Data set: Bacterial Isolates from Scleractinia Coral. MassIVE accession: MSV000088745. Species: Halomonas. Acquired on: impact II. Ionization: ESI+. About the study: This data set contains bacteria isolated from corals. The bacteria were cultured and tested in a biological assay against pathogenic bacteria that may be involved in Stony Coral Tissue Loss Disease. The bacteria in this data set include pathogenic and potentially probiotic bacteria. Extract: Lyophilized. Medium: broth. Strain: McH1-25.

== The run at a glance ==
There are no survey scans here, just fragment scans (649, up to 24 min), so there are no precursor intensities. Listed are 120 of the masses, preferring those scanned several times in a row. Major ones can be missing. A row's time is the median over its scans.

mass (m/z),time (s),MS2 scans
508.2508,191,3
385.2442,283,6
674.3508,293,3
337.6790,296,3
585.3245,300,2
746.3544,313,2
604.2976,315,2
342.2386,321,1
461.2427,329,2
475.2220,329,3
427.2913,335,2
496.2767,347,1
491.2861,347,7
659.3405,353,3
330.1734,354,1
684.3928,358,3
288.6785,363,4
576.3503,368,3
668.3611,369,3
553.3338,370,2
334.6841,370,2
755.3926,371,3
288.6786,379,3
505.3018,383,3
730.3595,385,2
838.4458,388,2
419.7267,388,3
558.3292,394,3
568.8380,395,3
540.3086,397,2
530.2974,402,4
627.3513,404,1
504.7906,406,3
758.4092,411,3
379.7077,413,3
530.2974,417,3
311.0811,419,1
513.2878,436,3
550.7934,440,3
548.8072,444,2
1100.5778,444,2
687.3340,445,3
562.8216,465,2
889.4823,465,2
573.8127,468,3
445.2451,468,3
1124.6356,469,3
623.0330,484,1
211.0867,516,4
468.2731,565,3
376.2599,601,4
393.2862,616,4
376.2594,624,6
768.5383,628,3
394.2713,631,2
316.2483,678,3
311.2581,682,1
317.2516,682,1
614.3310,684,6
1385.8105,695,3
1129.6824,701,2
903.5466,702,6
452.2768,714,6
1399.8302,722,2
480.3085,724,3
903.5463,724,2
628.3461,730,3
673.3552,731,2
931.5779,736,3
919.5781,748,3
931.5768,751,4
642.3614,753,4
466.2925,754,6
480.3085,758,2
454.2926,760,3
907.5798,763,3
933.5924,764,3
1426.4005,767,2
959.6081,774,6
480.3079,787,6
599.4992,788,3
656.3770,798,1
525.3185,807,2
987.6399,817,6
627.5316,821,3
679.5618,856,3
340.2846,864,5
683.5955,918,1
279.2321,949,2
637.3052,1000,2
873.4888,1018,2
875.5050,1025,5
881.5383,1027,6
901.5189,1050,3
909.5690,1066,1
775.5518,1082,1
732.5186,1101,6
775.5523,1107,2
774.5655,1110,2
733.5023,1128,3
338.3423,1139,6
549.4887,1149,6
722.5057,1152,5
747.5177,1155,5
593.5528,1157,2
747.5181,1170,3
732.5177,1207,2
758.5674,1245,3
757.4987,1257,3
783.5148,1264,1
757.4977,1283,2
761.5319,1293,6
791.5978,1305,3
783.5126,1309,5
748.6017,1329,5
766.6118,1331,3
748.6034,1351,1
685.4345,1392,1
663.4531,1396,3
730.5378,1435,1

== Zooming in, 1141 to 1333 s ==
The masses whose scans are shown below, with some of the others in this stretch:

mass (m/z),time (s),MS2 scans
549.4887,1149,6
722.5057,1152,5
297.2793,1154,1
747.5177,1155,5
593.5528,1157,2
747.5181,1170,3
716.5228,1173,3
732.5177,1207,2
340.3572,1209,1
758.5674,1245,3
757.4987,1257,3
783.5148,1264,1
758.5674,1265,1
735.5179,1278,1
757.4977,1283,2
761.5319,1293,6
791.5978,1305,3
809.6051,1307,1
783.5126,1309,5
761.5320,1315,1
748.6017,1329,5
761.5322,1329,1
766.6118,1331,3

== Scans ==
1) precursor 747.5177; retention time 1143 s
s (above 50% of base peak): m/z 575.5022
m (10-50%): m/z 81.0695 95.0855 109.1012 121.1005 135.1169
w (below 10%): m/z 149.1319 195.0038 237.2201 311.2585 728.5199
Tentative composition C40H76O10P+.
Peak formulas, by exact mass: 81.0695: C6H9+; 95.0855: C7H11+; 109.1012: C8H13+; 121.1005: C9H13+; 135.1169: C10H15+; 149.1319: C11H17+; 237.2201: C16H29O+; 311.2585: C19H35O3+; 575.5022: C37H67O4+

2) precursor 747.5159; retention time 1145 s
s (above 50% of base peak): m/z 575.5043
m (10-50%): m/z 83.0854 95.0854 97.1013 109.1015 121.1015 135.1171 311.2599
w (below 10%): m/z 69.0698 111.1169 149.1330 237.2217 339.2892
Tentative composition C40H76O10P+.
Peak formulas, by exact mass: 69.0698: C5H9+; 83.0854: C6H11+; 95.0854: C7H11+; 97.1013: C7H13+; 109.1015: C8H13+; 111.1169: C8H15+; 121.1015: C9H13+; 135.1171: C10H15+; 149.1330: C11H17+; 237.2217: C16H29O+; 339.2892: C21H39O3+; 575.5043: C37H67O4+

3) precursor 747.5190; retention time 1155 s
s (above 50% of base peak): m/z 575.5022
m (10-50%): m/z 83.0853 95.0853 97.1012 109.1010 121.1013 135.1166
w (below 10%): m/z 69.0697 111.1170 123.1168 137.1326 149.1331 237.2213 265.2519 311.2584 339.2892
Tentative composition C40H76O10P+.
Peak formulas, by exact mass: 69.0697: C5H9+; 83.0853: C6H11+; 95.0853: C7H11+; 97.1012: C7H13+; 109.1010: C8H13+; 111.1170: C8H15+; 121.1013: C9H13+; 123.1168: C9H15+; 135.1166: C10H15+; 137.1326: C10H17+; 149.1331: C11H17+; 237.2213: C16H29O+; 265.2519: C18H33O+; 311.2584: C19H35O3+; 339.2892: C21H39O3+; 575.5022: C37H67O4+

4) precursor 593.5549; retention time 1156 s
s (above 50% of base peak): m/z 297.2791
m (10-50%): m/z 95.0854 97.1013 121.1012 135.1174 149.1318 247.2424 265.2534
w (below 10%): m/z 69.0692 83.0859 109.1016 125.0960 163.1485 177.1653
Possibly a dimer of the ion at 297.2791. By mass alone: 149.1318 C11H17+, 125.0960 C8H13O+, 121.1012 C9H13+, 109.1016 C8H13+, 97.1013 C7H13+, 95.0854 C7H11+, 83.0859 C6H11+. No confident formula. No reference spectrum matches.

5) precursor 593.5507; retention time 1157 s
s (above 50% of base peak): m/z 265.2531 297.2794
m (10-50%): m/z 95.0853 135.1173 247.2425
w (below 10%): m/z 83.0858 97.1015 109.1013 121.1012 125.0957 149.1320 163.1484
Composition C38H73O4+; not identified further. (p = 0.98). Class: Fatty Acyls.
Peak formulas, by exact mass: 83.0858: C6H11+; 95.0853: C7H11+; 97.1015: C7H13+; 109.1013: C8H13+; 121.1012: C9H13+; 125.0957: C8H13O+; 135.1173: C10H15+; 149.1320: C11H17+; 163.1484: C12H19+; 247.2425: C18H31+; 265.2531: C18H33O+; 297.2794: C19H37O2+

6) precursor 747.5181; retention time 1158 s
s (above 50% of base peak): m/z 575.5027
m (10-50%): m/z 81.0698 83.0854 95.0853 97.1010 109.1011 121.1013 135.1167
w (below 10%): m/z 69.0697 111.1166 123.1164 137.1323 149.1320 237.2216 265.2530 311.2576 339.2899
Tentative composition C40H76O10P+.
Peak formulas, by exact mass: 69.0697: C5H9+; 81.0698: C6H9+; 83.0854: C6H11+; 95.0853: C7H11+; 97.1010: C7H13+; 109.1011: C8H13+; 111.1166: C8H15+; 121.1013: C9H13+; 123.1164: C9H15+; 135.1167: C10H15+; 137.1323: C10H17+; 149.1320: C11H17+; 237.2216: C16H29O+; 265.2530: C18H33O+; 311.2576: C19H35O3+; 339.2899: C21H39O3+; 575.5027: C37H67O4+

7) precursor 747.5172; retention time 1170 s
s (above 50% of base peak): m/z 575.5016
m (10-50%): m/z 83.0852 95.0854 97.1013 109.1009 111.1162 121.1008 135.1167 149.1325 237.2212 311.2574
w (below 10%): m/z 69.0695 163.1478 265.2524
Tentative composition C40H76O10P+.
Peak formulas, by exact mass: 69.0695: C5H9+; 83.0852: C6H11+; 95.0854: C7H11+; 97.1013: C7H13+; 109.1009: C8H13+; 111.1162: C8H15+; 121.1008: C9H13+; 135.1167: C10H15+; 149.1325: C11H17+; 163.1478: C12H19+; 237.2212: C16H29O+; 265.2524: C18H33O+; 311.2574: C19H35O3+; 575.5016: C37H67O4+

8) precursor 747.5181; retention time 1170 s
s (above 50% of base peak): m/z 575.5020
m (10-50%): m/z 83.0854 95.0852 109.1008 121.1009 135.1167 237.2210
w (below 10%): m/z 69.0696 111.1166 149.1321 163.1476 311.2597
Tentative composition C40H76O10P+.
Peak formulas, by exact mass: 69.0696: C5H9+; 83.0854: C6H11+; 95.0852: C7H11+; 109.1008: C8H13+; 111.1166: C8H15+; 121.1009: C9H13+; 135.1167: C10H15+; 149.1321: C11H17+; 163.1476: C12H19+; 237.2210: C16H29O+; 575.5020: C37H67O4+

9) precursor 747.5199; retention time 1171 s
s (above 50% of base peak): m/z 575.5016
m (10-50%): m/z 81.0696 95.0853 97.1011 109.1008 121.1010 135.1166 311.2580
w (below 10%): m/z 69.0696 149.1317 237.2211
Tentative composition C40H76O10P+.
Peak formulas, by exact mass: 69.0696: C5H9+; 81.0696: C6H9+; 95.0853: C7H11+; 97.1011: C7H13+; 109.1008: C8H13+; 121.1010: C9H13+; 135.1166: C10H15+; 149.1317: C11H17+; 237.2211: C16H29O+; 311.2580: C19H35O3+; 575.5016: C37H67O4+

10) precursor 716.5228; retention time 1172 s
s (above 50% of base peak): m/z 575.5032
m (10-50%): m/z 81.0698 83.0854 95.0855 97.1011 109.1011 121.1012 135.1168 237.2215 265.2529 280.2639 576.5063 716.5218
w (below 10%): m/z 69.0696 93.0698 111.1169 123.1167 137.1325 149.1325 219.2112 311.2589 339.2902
phosphatidylethanolamine; PE 34:2; C39H74NO8P; [M+H]+.
Peak formulas, by exact mass: 69.0696: C5H9+; 81.0698: C6H9+; 83.0854: C6H11+; 93.0698: C7H9+; 95.0855: C7H11+; 97.1011: C7H13+; 109.1011: C8H13+; 111.1169: C8H15+; 121.1012: C9H13+; 123.1167: C9H15+; 135.1168: C10H15+; 137.1325: C10H17+; 149.1325: C11H17+; 219.2112: C16H27+; 237.2215: C16H29O+; 265.2529: C18H33O+; 280.2639: C18H34NO+; 575.5032: C37H67O4+; 716.5218: precursor

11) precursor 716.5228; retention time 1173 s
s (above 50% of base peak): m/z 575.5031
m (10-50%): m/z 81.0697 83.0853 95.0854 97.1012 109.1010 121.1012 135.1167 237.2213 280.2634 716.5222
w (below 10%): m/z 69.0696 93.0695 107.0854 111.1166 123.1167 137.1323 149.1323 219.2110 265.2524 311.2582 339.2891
[M+H]+ of PE 34:2, C39H74NO8P (rule-based lipid annotation). Only the total of carbons and double bonds is known.
Peak formulas, by exact mass: 69.0696: C5H9+; 81.0697: C6H9+; 83.0853: C6H11+; 93.0695: C7H9+; 95.0854: C7H11+; 97.1012: C7H13+; 107.0854: C8H11+; 109.1010: C8H13+; 111.1166: C8H15+; 121.1012: C9H13+; 123.1167: C9H15+; 135.1167: C10H15+; 137.1323: C10H17+; 149.1323: C11H17+; 219.2110: C16H27+; 237.2213: C16H29O+; 265.2524: C18H33O+; 280.2634: C18H34NO+; 311.2582: C19H35O3+; 339.2891: C21H39O3+; 575.5031: C37H67O4+; 716.5222: precursor

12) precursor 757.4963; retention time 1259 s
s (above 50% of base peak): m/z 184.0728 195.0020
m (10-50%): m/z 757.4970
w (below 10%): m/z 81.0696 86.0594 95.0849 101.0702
By mass alone: 101.0702 C4H9N2O+, 95.0849 C7H11+, 86.0594 C4H8NO+. No confident formula. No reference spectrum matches.

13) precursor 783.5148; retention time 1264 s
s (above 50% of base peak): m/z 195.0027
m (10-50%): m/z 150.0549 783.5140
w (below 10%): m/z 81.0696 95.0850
Tentative composition C41H77NaO10P+. (p = 0.69).
Peak formulas, by exact mass: 81.0696: C6H9+; 95.0850: C7H11+; 195.0027: C3H9NaO6P+; 783.5140: precursor

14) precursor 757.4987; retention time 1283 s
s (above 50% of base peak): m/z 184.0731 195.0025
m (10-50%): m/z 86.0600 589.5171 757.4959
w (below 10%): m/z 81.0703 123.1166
By mass alone: 86.0600 C4H8NO+, 81.0703 C6H9+. Tentative formulas, best first: C43H69N2O9+ 0.10. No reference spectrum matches.

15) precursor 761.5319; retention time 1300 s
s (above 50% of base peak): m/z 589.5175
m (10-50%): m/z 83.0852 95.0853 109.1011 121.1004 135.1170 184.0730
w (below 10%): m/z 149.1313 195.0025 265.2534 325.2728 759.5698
By mass alone: 135.1170 C10H15+, 121.1004 C9H13+, 109.1011 C8H13+, 95.0853 C7H11+, 83.0852 C6H11+. No confident formula. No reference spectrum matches.

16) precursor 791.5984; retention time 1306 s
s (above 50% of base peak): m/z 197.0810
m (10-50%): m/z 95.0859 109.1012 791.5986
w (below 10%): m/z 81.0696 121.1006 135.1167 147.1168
By mass alone: 147.1168 C11H15+, 135.1167 C10H15+, 121.1006 C9H13+, 109.1012 C8H13+, 95.0859 C7H11+, 81.0696 C6H9+. No confident formula. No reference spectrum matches.

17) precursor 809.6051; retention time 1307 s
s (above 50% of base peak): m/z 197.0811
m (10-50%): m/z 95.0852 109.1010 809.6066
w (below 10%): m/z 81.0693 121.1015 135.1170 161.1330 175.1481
By mass alone: 135.1170 C10H15+, 121.1015 C9H13+, 109.1010 C8H13+, 95.0852 C7H11+, 81.0693 C6H9+. No confident formula. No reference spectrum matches.

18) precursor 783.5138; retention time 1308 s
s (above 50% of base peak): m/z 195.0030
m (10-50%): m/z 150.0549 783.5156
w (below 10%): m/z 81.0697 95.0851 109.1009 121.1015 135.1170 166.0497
Tentative composition C41H77NaO10P+. (p = 0.69).
Peak formulas, by exact mass: 81.0697: C6H9+; 95.0851: C7H11+; 109.1009: C8H13+; 121.1015: C9H13+; 135.1170: C10H15+; 195.0030: C3H9NaO6P+; 783.5156: precursor

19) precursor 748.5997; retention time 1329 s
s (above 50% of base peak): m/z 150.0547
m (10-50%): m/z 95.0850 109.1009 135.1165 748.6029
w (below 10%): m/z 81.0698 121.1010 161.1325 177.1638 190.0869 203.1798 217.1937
By mass alone: 161.1325 C12H17+, 135.1165 C10H15+, 121.1010 C9H13+, 109.1009 C8H13+, 95.0850 C7H11+, 81.0698 C6H9+. No confident formula. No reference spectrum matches.

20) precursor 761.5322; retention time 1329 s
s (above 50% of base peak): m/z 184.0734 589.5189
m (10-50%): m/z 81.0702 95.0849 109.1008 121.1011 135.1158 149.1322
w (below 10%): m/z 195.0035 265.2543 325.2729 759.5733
By mass alone: 149.1322 C11H17+, 121.1011 C9H13+, 109.1008 C8H13+, 95.0849 C7H11+, 81.0702 C6H9+. No confident formula. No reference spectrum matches.

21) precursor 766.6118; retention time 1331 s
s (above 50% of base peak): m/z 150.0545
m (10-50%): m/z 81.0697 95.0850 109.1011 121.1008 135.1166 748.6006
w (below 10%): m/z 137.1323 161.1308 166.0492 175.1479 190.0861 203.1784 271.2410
Losses from the precursor: H2O to 748.6006. By mass alone: 135.1166 C10H15+, 121.1008 C9H13+, 109.1011 C8H13+, 95.0850 C7H11+, 81.0697 C6H9+. No confident formula. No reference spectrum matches.

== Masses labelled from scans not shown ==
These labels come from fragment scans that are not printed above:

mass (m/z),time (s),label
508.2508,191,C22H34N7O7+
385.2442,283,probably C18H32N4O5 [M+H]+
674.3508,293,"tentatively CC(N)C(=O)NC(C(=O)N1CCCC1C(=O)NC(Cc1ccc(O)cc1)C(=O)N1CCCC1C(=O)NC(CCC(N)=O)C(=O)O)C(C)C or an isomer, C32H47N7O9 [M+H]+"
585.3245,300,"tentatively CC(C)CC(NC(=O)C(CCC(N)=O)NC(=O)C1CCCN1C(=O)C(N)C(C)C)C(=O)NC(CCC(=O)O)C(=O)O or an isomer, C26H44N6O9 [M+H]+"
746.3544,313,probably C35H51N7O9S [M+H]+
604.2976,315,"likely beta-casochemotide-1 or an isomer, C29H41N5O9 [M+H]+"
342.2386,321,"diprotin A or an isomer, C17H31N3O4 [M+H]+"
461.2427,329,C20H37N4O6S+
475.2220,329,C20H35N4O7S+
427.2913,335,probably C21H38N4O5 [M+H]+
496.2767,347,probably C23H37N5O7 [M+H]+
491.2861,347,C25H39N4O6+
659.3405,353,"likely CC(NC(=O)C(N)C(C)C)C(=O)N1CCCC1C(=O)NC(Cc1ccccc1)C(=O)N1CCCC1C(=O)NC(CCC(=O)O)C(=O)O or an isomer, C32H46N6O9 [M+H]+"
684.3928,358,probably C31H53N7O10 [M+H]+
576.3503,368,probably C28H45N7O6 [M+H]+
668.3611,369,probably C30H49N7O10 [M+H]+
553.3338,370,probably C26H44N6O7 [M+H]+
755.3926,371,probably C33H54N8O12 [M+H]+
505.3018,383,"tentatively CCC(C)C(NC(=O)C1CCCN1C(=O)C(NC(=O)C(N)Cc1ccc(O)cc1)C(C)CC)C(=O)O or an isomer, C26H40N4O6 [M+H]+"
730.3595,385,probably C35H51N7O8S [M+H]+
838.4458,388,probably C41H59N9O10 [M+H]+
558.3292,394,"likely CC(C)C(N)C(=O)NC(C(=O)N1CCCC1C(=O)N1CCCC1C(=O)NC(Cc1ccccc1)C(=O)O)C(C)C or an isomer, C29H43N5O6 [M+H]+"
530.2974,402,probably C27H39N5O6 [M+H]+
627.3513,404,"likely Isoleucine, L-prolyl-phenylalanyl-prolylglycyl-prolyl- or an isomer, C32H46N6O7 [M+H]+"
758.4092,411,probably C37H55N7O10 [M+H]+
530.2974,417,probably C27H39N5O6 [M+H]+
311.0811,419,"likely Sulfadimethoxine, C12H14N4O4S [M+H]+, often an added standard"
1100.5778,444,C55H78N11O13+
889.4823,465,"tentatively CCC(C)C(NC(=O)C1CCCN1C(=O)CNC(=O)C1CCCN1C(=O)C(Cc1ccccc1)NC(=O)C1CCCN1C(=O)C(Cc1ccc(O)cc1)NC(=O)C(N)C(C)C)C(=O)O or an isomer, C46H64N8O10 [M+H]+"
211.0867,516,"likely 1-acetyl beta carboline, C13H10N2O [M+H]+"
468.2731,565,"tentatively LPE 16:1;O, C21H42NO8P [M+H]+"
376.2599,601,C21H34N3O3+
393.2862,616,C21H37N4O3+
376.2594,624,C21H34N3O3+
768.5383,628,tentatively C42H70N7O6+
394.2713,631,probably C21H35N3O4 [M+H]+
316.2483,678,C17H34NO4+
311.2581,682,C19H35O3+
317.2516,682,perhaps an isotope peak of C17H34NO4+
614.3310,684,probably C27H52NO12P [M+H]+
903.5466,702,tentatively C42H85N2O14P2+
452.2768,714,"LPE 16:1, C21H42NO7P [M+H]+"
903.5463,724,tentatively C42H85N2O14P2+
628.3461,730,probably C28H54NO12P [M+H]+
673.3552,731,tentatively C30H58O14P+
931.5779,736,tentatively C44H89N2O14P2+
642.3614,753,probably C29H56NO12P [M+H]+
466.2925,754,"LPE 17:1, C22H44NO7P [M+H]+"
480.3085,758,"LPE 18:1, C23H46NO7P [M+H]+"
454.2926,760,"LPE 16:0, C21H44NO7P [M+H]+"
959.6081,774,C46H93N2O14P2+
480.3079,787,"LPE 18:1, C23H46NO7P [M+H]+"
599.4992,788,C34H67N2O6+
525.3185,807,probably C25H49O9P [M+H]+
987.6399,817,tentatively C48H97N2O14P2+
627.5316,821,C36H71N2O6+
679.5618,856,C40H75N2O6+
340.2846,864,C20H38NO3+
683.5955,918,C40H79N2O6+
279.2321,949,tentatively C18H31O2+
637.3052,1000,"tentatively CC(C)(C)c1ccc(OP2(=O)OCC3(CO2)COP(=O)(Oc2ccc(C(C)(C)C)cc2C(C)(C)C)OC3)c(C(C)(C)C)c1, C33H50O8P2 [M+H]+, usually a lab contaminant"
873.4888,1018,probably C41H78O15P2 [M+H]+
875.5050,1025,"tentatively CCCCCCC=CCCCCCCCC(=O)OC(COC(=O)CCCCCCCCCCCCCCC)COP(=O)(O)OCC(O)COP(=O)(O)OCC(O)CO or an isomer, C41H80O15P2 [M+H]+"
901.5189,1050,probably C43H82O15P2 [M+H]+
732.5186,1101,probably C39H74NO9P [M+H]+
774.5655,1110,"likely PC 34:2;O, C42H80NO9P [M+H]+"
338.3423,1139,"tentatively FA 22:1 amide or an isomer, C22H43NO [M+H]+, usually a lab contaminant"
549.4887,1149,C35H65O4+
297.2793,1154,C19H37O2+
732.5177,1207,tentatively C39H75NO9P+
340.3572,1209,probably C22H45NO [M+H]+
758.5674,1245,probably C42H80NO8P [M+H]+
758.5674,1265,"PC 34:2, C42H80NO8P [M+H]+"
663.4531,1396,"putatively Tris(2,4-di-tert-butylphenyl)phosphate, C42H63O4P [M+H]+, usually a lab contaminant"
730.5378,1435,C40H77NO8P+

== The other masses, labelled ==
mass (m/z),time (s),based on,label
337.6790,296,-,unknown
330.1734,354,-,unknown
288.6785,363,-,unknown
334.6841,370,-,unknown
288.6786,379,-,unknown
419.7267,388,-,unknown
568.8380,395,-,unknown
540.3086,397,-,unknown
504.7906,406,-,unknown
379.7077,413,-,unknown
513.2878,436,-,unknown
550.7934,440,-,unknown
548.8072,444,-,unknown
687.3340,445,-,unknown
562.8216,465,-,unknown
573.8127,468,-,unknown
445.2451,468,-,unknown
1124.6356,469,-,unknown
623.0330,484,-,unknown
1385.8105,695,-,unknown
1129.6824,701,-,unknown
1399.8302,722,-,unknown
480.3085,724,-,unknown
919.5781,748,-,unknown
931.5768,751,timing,probably [2M+H]+ of the molecule that gives 466.2925 (LPE 17:1)
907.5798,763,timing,probably [2M+H]+ of the molecule that gives 454.2926 (LPE 16:0)
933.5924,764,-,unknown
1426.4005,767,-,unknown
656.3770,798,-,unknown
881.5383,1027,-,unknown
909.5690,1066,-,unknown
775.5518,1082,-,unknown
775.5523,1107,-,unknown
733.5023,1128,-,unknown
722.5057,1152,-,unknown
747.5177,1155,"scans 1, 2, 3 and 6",tentatively C40H76O10P+
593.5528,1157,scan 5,C38H73O4+
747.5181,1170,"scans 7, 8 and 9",tentatively C40H76O10P+
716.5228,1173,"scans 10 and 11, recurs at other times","PE 34:2, C39H74NO8P [M+H]+ (perhaps background, or a peak's tail)"
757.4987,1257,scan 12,unknown
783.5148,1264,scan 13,tentatively C41H77NaO10P+
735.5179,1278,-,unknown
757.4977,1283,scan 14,unknown
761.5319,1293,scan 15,unknown
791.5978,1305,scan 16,unknown
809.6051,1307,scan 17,unknown
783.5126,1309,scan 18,tentatively C41H77NaO10P+
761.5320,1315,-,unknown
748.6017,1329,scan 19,unknown
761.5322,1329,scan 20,unknown
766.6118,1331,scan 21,unknown
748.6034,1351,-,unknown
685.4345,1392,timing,"probably [M+Na]+ of the molecule that gives 663.4531 (putatively Tris(2,4-di-tert-butylphenyl)phosphate), usually a lab contaminant"

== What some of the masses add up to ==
- At 754 s, 2 masses probably come from one molecule, LPE 17:1 (C22H44NO7P): 466.2925 [M+H]+ and 931.5768 [2M+H]+.
- At 760 s, 2 masses probably come from one molecule, LPE 16:0 (C21H44NO7P): 454.2926 [M+H]+ and 907.5798 [2M+H]+.
- At 1396 s, 2 masses probably come from one molecule, putatively Tris(2,4-di-tert-butylphenyl)phosphate (C42H63O4P), usually a lab contaminant: 663.4531 [M+H]+ and 685.4345 [M+Na]+.